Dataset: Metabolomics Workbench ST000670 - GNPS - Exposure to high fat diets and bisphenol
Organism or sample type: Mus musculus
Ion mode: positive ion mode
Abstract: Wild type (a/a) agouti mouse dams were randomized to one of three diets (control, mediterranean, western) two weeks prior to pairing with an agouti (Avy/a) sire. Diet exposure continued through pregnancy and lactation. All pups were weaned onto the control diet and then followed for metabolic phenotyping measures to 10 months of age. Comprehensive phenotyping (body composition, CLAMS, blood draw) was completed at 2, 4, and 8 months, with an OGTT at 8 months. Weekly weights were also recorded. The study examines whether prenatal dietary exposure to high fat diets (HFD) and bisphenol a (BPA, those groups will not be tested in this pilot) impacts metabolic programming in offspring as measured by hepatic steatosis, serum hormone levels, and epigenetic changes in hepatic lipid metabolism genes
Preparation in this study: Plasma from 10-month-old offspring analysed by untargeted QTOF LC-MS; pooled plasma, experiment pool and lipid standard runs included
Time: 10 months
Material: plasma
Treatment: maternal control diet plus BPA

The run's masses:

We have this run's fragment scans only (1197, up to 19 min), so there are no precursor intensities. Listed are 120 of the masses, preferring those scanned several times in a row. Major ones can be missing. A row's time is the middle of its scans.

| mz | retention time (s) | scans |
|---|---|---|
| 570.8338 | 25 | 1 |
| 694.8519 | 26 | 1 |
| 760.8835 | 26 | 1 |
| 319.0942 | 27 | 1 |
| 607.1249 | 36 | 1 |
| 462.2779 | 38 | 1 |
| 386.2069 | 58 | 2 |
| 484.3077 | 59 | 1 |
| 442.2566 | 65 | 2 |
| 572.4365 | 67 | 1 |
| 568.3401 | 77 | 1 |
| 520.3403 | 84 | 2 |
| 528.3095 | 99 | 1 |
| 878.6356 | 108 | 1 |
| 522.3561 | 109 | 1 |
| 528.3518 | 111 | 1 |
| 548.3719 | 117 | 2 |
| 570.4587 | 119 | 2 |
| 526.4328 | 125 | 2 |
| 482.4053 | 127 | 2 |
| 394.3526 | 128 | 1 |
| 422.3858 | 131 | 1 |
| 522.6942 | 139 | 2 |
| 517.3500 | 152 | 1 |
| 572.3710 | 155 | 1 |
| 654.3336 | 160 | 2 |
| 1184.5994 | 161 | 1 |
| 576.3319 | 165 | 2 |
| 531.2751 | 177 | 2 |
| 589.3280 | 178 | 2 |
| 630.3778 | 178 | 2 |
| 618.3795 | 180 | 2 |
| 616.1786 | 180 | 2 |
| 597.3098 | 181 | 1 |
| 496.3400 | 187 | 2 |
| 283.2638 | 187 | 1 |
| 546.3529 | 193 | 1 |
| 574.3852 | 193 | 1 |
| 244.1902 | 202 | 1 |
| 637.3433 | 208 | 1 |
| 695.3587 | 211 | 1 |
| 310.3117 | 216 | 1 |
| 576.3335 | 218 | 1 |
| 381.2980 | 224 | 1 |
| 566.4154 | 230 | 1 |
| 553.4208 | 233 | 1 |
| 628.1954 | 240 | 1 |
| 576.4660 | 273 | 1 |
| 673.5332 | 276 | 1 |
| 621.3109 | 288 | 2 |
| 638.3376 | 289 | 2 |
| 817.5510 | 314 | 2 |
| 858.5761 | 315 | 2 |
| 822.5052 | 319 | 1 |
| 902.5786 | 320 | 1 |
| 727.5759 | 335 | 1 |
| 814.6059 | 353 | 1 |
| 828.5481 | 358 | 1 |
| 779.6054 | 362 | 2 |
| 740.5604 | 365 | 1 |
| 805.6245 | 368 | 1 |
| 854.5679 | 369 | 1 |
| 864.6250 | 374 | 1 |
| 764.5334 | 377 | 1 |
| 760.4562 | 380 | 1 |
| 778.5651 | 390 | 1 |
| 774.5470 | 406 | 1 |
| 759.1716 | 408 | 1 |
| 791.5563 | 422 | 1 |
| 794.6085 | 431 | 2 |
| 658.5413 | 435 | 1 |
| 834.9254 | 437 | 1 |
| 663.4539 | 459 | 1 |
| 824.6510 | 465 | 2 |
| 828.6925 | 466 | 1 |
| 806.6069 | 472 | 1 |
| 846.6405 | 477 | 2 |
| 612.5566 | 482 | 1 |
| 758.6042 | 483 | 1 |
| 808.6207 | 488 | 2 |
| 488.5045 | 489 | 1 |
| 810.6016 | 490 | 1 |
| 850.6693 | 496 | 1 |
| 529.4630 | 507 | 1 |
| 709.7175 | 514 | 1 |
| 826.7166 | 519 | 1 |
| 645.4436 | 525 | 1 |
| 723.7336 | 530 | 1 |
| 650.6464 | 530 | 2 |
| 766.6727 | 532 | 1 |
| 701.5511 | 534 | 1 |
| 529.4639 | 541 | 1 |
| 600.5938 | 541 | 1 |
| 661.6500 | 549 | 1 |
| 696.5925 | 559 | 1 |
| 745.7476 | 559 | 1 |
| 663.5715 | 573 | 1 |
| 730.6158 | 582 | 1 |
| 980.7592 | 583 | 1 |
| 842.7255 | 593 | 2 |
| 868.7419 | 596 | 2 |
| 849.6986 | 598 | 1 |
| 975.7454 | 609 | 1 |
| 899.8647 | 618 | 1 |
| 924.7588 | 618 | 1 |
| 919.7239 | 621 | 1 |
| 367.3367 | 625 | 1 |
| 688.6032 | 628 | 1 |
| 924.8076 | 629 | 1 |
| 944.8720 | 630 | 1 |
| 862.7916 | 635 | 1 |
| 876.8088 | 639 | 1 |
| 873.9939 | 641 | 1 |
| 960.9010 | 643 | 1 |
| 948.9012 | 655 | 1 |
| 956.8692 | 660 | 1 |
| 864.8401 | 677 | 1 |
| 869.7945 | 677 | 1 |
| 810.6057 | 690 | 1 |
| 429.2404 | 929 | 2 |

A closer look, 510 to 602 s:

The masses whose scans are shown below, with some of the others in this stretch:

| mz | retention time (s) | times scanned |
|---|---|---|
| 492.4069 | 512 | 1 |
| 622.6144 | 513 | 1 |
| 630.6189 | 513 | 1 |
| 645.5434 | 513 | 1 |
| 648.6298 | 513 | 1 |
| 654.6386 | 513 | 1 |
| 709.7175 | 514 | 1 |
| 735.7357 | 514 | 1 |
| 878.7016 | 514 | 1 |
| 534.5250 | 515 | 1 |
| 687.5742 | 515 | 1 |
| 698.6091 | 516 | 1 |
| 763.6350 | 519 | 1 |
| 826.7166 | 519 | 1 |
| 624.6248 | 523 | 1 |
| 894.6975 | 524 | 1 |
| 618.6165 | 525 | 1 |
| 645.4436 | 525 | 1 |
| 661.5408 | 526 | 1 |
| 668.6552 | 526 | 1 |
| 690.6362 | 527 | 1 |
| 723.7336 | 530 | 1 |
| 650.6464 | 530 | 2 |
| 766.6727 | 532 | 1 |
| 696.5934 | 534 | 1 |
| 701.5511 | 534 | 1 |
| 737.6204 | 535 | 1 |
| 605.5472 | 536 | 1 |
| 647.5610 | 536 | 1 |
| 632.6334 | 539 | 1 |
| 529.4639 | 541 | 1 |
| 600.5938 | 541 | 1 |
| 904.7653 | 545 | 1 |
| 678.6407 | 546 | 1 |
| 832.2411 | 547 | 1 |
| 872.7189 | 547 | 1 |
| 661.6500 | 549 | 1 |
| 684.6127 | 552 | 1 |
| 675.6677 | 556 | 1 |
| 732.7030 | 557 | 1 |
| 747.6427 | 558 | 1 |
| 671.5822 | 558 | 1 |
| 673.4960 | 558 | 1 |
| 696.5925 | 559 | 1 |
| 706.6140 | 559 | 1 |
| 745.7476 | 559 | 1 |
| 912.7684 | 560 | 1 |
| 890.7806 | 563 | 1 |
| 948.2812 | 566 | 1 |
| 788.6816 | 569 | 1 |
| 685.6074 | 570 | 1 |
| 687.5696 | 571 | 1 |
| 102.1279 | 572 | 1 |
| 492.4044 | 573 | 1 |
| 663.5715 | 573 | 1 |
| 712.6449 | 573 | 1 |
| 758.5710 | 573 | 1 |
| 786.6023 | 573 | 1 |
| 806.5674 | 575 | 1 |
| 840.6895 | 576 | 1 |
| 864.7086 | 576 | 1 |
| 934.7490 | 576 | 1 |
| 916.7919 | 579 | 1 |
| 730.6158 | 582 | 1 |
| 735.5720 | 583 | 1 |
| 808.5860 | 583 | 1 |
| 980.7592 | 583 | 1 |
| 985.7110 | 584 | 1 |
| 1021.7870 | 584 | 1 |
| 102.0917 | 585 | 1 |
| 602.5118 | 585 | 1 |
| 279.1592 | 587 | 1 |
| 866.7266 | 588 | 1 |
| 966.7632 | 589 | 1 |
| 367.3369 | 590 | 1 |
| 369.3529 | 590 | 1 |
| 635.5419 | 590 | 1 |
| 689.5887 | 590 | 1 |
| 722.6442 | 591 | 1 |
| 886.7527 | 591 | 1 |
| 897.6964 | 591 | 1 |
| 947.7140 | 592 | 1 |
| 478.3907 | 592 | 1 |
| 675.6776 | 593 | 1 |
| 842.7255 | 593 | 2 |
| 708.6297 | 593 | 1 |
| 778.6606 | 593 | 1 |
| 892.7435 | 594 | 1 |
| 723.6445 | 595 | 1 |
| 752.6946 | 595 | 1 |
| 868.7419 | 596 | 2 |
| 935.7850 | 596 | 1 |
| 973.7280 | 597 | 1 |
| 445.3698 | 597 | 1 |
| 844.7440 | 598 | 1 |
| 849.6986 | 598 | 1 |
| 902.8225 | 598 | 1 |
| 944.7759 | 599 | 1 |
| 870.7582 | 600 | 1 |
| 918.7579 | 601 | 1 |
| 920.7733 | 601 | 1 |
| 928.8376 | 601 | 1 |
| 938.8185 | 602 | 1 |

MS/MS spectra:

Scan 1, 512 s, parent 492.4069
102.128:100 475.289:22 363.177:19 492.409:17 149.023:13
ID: Ion formula probably C30H54NO4+. A better scan would help confirm this.
Assigned peaks:
102.128 = C6H16N+
149.023 = C8H5O3+
492.409 = precursor

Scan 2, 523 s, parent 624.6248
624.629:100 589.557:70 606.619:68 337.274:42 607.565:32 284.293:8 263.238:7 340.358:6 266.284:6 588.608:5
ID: Tentatively the lipid Cer 40:0;O2 (C40H81NO3, [M+H]+).

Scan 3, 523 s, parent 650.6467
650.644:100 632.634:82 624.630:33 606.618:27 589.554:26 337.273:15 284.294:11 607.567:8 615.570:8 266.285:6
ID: Ion formula C42H84NO3+; adduct and structure open. Likely class: Sphingolipids.
Assigned peaks:
266.285 = C18H36N+
284.294 = C18H38NO+
337.273 = C21H37O3+
606.618 = C40H80NO2+
624.630 = C40H82NO3+
632.634 = C42H82NO2+
650.644 = precursor

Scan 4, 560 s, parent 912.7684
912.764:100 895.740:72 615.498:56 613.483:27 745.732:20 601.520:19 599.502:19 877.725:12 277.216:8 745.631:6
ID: Ion formula C57H102NO7+; adduct and structure open. Likely class: Glycerolipids.
Assigned peaks:
277.216 = C18H29O2+
599.502 = C39H67O4+
601.520 = C39H69O4+
613.483 = C39H65O5+
615.498 = C39H67O5+
745.631 = C47H85O6+
877.725 = C57H97O6+
895.740 = C57H99O7+
912.764 = precursor

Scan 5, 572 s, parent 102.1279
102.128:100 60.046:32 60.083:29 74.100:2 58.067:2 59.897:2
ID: Ion formula probably C6H16N+.

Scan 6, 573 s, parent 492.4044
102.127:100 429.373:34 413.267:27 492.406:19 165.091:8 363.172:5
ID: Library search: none. Ranked ion formulas (unconfirmed): C30H54NO4+ 0.47. By mass alone: 102.127 C6H16N+.

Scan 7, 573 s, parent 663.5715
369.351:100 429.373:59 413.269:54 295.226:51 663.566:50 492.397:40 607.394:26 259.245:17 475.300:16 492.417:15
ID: Ion formula probably C45H75O3+. Likely class: Steroids and steroid derivatives.
Candidates for C45H74O3 [M+H]+, with the chance of each:
0.07 CCCc1oc(CCCCCCCCC(=O)OC2CCC3(C)C(=CCC4C3CCC3(C)C(C(C)CCCC(C)C)CCC43)C2)c(C)c1C
0.05 CCCCCc1oc(CCCCCCC(=O)OC2CCC3(C)C(=CCC4C3CCC3(C)C(C(C)CCCC(C)C)CCC43)C2)c(C)c1C
0.88 something else
Assigned peaks:
295.226 = C18H31O3+
369.351 = C27H45+
429.373 = C29H49O2+
663.566 = precursor

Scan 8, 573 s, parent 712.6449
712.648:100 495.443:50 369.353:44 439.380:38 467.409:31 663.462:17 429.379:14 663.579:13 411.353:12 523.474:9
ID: Ion formula C43H86NO6+; adduct and structure open. Likely class: Glycerolipids.
Assigned peaks:
369.353 = C27H45+
439.380 = C27H51O4+
467.409 = C29H55O4+
495.443 = C31H59O4+
523.474 = C33H63O4+
712.648 = precursor

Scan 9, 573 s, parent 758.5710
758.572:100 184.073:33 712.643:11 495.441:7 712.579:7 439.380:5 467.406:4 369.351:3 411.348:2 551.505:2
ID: Fragments are those of a phosphatidylcholine. Mass fits PC 34:2, C42H80NO8P, as [M+H]+.
Assigned peaks:
184.073 = C5H15NO4P+
369.351 = C27H45+
411.348 = C25H47O4+
439.380 = C27H51O4+
467.406 = C29H55O4+
495.441 = C31H59O4+
551.505 = C35H67O4+
758.572 = precursor

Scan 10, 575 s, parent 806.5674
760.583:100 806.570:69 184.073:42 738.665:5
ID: Ion formula probably C46H81NO8P+.

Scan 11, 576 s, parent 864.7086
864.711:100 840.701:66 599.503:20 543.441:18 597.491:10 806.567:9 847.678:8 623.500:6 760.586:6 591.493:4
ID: Ion formula probably C55H94NO6+.

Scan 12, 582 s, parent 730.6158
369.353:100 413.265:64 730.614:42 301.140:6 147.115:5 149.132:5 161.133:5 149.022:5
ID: Likely the lipid CE 22:6;O (C49H76O3, [M+NH4]+).
Assigned peaks:
149.022 = C8H5O3+
149.132 = C11H17+
161.133 = C12H17+
369.353 = C27H45+
730.614 = precursor

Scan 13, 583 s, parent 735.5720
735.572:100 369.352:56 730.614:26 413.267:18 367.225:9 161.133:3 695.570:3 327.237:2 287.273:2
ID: Appears at about the same time as scan 12, and the two masses fit one molecule, C49H76O3, as [M+NH4]+ there and [M+Na]+ here. Likely the lipid CE 22:6;O (C49H76O3, [M+Na]+). This ion alone may not settle the call.
Assigned peaks:
161.133 = C12H17+
735.572 = precursor

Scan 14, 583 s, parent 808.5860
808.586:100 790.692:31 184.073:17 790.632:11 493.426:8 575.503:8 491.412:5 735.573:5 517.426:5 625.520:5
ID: Ion formula C44H84NNaO8P+; adduct and structure open. Likely class: Glycerophospholipids. A better scan would help confirm this.

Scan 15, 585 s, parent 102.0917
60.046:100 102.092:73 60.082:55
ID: Ion formula probably C5H12NO+.

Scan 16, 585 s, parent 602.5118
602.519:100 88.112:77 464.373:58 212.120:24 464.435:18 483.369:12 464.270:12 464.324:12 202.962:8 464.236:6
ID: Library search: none. Ranked ion formulas (unconfirmed): C38H68NO4+ 0.11. By mass alone: 88.112 C5H14N+.

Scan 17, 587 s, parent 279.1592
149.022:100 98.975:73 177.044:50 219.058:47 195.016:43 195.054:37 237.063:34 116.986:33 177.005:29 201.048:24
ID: Ion formula C16H23O4+; adduct and structure open. Some main peaks are unassigned, so the spectrum may be mixed.

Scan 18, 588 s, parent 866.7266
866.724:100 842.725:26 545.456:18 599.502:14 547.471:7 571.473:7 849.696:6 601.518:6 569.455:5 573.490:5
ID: Ion formula C55H96NO6+; adduct and structure open. Likely class: Glycerolipids.
Assigned peaks:
545.456 = C35H61O4+
547.471 = C35H63O4+
569.455 = C37H61O4+
571.473 = C37H63O4+
573.490 = C37H65O4+
599.502 = C39H67O4+
601.518 = C39H69O4+
849.696 = C55H93O6+
866.724 = precursor

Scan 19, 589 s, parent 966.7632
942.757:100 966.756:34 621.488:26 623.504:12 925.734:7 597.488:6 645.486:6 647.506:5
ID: Ion formula C63H100NO6+; adduct and structure open.

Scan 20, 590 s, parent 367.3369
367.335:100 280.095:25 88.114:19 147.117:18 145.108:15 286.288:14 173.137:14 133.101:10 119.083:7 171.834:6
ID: Ion formula probably C27H43+. A better scan would help confirm this.

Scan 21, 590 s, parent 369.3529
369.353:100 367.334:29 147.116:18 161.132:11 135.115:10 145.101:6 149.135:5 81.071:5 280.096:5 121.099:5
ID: Ion formula C27H45+; adduct and structure open. Possibly formed in the source.

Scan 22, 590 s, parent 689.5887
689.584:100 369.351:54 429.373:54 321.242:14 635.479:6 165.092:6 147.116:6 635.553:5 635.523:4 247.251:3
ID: Likely the lipid CE 20:4;O (C47H76O3, [M+H]+).
Assigned peaks:
147.116 = C11H15+
165.092 = C10H13O2+
321.242 = C20H33O3+
369.351 = C27H45+
429.373 = C29H49O2+
635.553 = C47H71+
689.584 = precursor

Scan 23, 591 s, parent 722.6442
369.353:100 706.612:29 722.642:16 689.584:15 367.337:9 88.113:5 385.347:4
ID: Ion formula probably C48H84NO3+. Likely class: Steroids and steroid derivatives.
Assigned peaks:
367.337 = C27H43+
369.353 = C27H45+
385.347 = C27H45O+
706.612 = C47H80NO3+
722.642 = precursor

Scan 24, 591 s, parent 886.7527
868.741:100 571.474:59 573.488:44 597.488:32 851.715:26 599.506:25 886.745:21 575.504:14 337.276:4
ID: Ion formula C55H100NO7+; adduct and structure open. Likely class: Glycerolipids.
Assigned peaks:
337.276 = C21H37O3+
571.474 = C37H63O4+
573.488 = C37H65O4+
575.504 = C37H67O4+
597.488 = C39H65O4+
599.506 = C39H67O4+
851.715 = C55H95O6+
868.741 = C55H98NO6+
886.745 = precursor

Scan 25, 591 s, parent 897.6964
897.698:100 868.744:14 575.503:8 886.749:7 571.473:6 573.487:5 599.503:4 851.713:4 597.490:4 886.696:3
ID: Ion formula probably C57H94NaO6+. Likely class: Glycerolipids. A better scan would help confirm this.

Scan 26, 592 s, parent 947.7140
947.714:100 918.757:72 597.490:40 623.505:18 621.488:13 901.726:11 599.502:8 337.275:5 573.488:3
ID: Ion formula probably C61H96NaO6+. A better scan would help confirm this.

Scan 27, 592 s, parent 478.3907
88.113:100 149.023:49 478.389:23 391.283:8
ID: Ion formula probably C29H52NO4+.
Assigned peaks:
88.113 = C5H14N+
149.023 = C8H5O3+
391.283 = C24H39O4+
478.389 = precursor

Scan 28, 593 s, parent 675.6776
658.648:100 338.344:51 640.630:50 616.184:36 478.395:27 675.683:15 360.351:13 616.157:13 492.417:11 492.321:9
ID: The ion at 338.344 would be the monomer if this is a proton-bound dimer. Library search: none. Ranked ion formulas (unconfirmed): C44H87N2O2+ 0.86. Under C44H87N2O2+: fragment formulas: 658.648 C44H84NO2+, 338.344 C22H44NO+. Neutral losses: NH3 to 658.648.

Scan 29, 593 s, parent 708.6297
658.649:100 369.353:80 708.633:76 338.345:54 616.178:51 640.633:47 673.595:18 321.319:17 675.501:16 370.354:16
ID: Ion formula C47H82NO3+; adduct and structure open. A better scan would help confirm this. Some main peaks are unassigned, so the spectrum may be mixed.

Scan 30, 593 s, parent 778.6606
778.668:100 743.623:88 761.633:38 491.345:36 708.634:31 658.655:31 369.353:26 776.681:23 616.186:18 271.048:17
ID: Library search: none. Formula: undetermined. Neutral losses: NH3 to 761.633, H2O + NH3 to 743.623.

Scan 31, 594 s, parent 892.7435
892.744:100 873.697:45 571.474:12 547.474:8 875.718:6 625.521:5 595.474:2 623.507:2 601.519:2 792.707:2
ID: triacylglycerol; TG 54:8; C57H94O6; [M+NH4]+. Only the total of carbons and double bonds is known.
Assigned peaks:
547.474 = C35H63O4+
571.474 = C37H63O4+
595.474 = C39H63O4+
601.519 = C39H69O4+
623.507 = C41H67O4+
625.521 = C41H69O4+
875.718 = C57H95O6+
892.744 = precursor

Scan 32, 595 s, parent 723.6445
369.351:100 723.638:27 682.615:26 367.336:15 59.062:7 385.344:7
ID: Ion formula probably C47H83N2O3+. This ion alone may not settle the call.
Assigned peaks:
59.062 = C2H7N2+
367.336 = C27H43+
682.615 = C45H80NO3+
723.638 = precursor

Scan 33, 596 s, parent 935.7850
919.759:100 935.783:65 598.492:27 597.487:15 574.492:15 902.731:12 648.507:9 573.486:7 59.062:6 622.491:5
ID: Ion formula probably C59H103N2O6+. This ion alone may not settle the call.

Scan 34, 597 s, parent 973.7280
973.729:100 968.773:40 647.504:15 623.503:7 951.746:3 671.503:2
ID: Ion formula probably C63H98NaO6+. A better scan would help confirm this.

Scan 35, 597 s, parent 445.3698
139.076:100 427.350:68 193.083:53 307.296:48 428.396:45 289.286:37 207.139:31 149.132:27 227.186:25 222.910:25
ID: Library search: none. Formula: undetermined.

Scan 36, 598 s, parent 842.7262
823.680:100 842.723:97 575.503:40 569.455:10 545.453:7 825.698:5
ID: Lipid: TG 50:5 (C53H92O6, [M+NH4]+).
Assigned peaks:
545.453 = C35H61O4+
569.455 = C37H61O4+
575.503 = C37H67O4+
825.698 = C53H93O6+
842.723 = precursor

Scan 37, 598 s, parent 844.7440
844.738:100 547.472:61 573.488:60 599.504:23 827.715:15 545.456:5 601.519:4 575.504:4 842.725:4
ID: [M+NH4]+ of TG 50:4, C53H94O6 (rule-based lipid annotation).
Assigned peaks:
545.456 = C35H61O4+
547.472 = C35H63O4+
573.488 = C37H65O4+
575.504 = C37H67O4+
599.504 = C39H67O4+
601.519 = C39H69O4+
827.715 = C53H95O6+
844.738 = precursor

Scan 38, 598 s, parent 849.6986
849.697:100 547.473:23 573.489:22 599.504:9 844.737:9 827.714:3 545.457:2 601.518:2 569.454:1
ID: Elutes with scan 37, and the two masses fit one molecule, C53H94O6, as [M+NH4]+ there and [M+Na]+ here. The ion is then C53H94NaO6+.

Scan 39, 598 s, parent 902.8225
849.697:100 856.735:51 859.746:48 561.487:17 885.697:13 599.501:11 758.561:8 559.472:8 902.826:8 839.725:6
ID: Ion formula probably C57H108NO6+. Some main peaks are unassigned, so the spectrum may be mixed.

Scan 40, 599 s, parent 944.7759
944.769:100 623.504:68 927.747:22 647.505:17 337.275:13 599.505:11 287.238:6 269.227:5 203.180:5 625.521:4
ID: Lipid: TG 58:10 (C61H98O6, [M+NH4]+).
Assigned peaks:
203.180 = C15H23+
269.227 = C20H29+
287.238 = C20H31O+
337.275 = C21H37O3+
599.505 = C39H67O4+
623.504 = C41H67O4+
625.521 = C41H69O4+
647.505 = C43H67O4+
927.747 = C61H99O6+
944.769 = precursor

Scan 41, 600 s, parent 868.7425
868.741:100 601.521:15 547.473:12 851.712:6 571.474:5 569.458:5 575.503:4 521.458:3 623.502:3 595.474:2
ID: [M+NH4]+ of TG 52:6, C55H94O6 (rule-based lipid annotation).
Assigned peaks:
521.458 = C33H61O4+
547.473 = C35H63O4+
569.458 = C37H61O4+
571.474 = C37H63O4+
575.503 = C37H67O4+
595.474 = C39H63O4+
601.521 = C39H69O4+
623.502 = C41H67O4+
851.712 = C55H95O6+
868.741 = precursor

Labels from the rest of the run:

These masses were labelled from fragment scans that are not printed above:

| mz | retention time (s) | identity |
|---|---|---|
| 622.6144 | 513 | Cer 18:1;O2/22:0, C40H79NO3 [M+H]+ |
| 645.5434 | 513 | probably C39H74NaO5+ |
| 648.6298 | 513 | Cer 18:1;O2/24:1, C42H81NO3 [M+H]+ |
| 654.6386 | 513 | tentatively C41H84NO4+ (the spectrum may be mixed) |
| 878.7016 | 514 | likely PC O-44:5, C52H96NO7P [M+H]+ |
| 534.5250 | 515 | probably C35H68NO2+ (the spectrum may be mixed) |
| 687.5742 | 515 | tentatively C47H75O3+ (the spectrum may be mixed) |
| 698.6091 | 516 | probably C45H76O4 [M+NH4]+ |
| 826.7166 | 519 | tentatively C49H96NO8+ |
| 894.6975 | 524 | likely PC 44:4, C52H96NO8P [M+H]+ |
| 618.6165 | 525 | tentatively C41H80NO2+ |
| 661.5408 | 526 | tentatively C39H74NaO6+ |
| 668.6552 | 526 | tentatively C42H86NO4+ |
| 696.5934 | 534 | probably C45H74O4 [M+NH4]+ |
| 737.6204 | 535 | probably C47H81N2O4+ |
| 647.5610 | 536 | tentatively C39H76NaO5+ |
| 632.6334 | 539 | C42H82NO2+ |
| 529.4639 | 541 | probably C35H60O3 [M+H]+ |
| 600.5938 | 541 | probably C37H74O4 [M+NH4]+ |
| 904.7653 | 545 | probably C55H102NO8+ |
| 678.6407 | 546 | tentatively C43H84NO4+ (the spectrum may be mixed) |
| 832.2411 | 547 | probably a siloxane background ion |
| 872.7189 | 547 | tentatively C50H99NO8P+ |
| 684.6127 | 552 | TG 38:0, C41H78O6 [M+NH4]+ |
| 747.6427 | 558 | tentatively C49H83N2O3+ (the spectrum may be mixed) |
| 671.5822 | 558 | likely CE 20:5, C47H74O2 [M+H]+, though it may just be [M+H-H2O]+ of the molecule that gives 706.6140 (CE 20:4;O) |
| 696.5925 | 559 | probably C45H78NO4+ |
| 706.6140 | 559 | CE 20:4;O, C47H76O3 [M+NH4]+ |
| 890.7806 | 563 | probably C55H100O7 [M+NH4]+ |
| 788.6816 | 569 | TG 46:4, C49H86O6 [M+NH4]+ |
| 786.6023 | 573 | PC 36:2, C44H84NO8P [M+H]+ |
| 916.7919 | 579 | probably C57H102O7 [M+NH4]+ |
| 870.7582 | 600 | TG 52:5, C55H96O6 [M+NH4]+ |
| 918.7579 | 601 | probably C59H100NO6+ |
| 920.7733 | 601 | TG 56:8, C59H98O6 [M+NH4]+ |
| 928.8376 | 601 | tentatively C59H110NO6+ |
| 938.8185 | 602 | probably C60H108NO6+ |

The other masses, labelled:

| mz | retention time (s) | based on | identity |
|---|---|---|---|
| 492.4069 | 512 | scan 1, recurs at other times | tentatively C30H54NO4+ (perhaps background, or a peak's tail) |
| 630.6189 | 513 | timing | probably [M+H-H2O]+ of the molecule that gives 648.6298 (Cer 18:1;O2/24:1) |
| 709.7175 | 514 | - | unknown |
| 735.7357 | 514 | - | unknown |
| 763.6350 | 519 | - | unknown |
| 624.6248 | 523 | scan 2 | tentatively Cer 40:0;O2, C40H81NO3 [M+H]+ |
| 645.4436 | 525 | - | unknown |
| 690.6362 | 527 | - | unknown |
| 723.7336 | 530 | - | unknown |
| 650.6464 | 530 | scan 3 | C42H84NO3+ |
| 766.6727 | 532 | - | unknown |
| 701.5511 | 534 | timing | probably [M+Na]+ of the molecule that gives 696.5934 (C45H74O4) |
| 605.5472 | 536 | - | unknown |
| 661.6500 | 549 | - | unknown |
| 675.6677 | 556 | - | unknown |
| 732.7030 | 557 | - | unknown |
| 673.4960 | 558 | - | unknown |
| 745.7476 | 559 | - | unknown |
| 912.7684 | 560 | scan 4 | C57H102NO7+ |
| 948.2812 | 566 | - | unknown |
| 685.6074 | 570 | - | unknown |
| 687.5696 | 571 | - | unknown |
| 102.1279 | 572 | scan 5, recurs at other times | tentatively C6H16N+ (perhaps background, or a peak's tail) |
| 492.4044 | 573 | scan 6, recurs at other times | unknown (perhaps background, or a peak's tail) |
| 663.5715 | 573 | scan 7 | tentatively C45H75O3+ |
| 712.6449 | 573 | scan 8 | C43H86NO6+ |
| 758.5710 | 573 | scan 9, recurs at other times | PC 34:2, C42H80NO8P [M+H]+ (perhaps background, or a peak's tail) |
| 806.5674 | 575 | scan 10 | tentatively C46H81NO8P+ |
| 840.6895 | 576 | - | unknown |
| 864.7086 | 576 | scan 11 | tentatively C55H94NO6+ |
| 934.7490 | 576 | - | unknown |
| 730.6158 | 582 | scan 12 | likely CE 22:6;O, C49H76O3 [M+NH4]+ |
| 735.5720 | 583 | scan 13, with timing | probably [M+Na]+ of the molecule that gives 730.6158 (likely CE 22:6;O) |
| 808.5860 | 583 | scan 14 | probably C44H84NNaO8P+ |
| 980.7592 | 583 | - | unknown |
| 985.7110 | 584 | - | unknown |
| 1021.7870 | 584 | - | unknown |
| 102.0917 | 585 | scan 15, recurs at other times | tentatively C5H12NO+ (perhaps background, or a peak's tail) |
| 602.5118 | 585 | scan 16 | unknown |
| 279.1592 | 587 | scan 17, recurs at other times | probably C16H23O4+ (the spectrum may be mixed) (perhaps background, or a peak's tail) |
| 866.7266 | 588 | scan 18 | C55H96NO6+ |
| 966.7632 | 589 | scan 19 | probably C63H100NO6+ |
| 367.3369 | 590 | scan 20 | tentatively C27H43+ |
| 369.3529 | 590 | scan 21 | probably C27H45+ |
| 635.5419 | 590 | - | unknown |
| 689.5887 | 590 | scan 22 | likely CE 20:4;O, C47H76O3 [M+H]+ |
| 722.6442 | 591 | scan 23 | tentatively C48H84NO3+ |
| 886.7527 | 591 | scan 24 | C55H100NO7+ |
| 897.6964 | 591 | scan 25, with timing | probably [M+Na]+ of the molecule that gives 892.7435 (TG 54:8) |
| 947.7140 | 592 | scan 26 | tentatively C61H96NaO6+ |
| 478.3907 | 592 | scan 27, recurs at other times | tentatively C29H52NO4+ (perhaps background, or a peak's tail) |
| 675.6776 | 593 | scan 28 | unknown |
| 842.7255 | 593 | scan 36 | TG 50:5, C53H92O6 [M+NH4]+ |
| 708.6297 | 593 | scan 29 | probably C47H82NO3+ (the spectrum may be mixed) |
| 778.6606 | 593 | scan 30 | unknown |
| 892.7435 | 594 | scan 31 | TG 54:8, C57H94O6 [M+NH4]+ |
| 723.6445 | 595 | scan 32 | tentatively C47H83N2O3+ |
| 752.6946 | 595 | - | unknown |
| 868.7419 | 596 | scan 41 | TG 52:6, C55H94O6 [M+NH4]+ |
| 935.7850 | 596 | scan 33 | tentatively C59H103N2O6+ |
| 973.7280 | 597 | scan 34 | tentatively C63H98NaO6+ |
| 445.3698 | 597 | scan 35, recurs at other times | unknown (perhaps background, or a peak's tail) |
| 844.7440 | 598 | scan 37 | TG 50:4, C53H94O6 [M+NH4]+ |
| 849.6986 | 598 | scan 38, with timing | probably [M+Na]+ of the molecule that gives 844.7440 (TG 50:4) |
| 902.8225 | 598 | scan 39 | tentatively C57H108NO6+ (the spectrum may be mixed) |
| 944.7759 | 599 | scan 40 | TG 58:10, C61H98O6 [M+NH4]+ |

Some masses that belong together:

- At 513 s, 2 masses probably come from one molecule, Cer 18:1;O2/24:1 (C42H81NO3): 648.6298 [M+H]+ and 630.6189 [M+H-H2O]+.
- At 534 s, 2 masses probably come from one molecule, C45H74O4: 696.5934 [M+NH4]+ and 701.5511 [M+Na]+.
- At 582 s, 2 masses probably come from one molecule, likely CE 22:6;O (C49H76O3): 730.6158 [M+NH4]+ and 735.5720 [M+Na]+.
- At 594 s, 2 masses probably come from one molecule, TG 54:8 (C57H94O6): 892.7435 [M+NH4]+ and 897.6964 [M+Na]+.
- At 598 s, 2 masses probably come from one molecule, TG 50:4 (C53H94O6): 844.7440 [M+NH4]+ and 849.6986 [M+Na]+.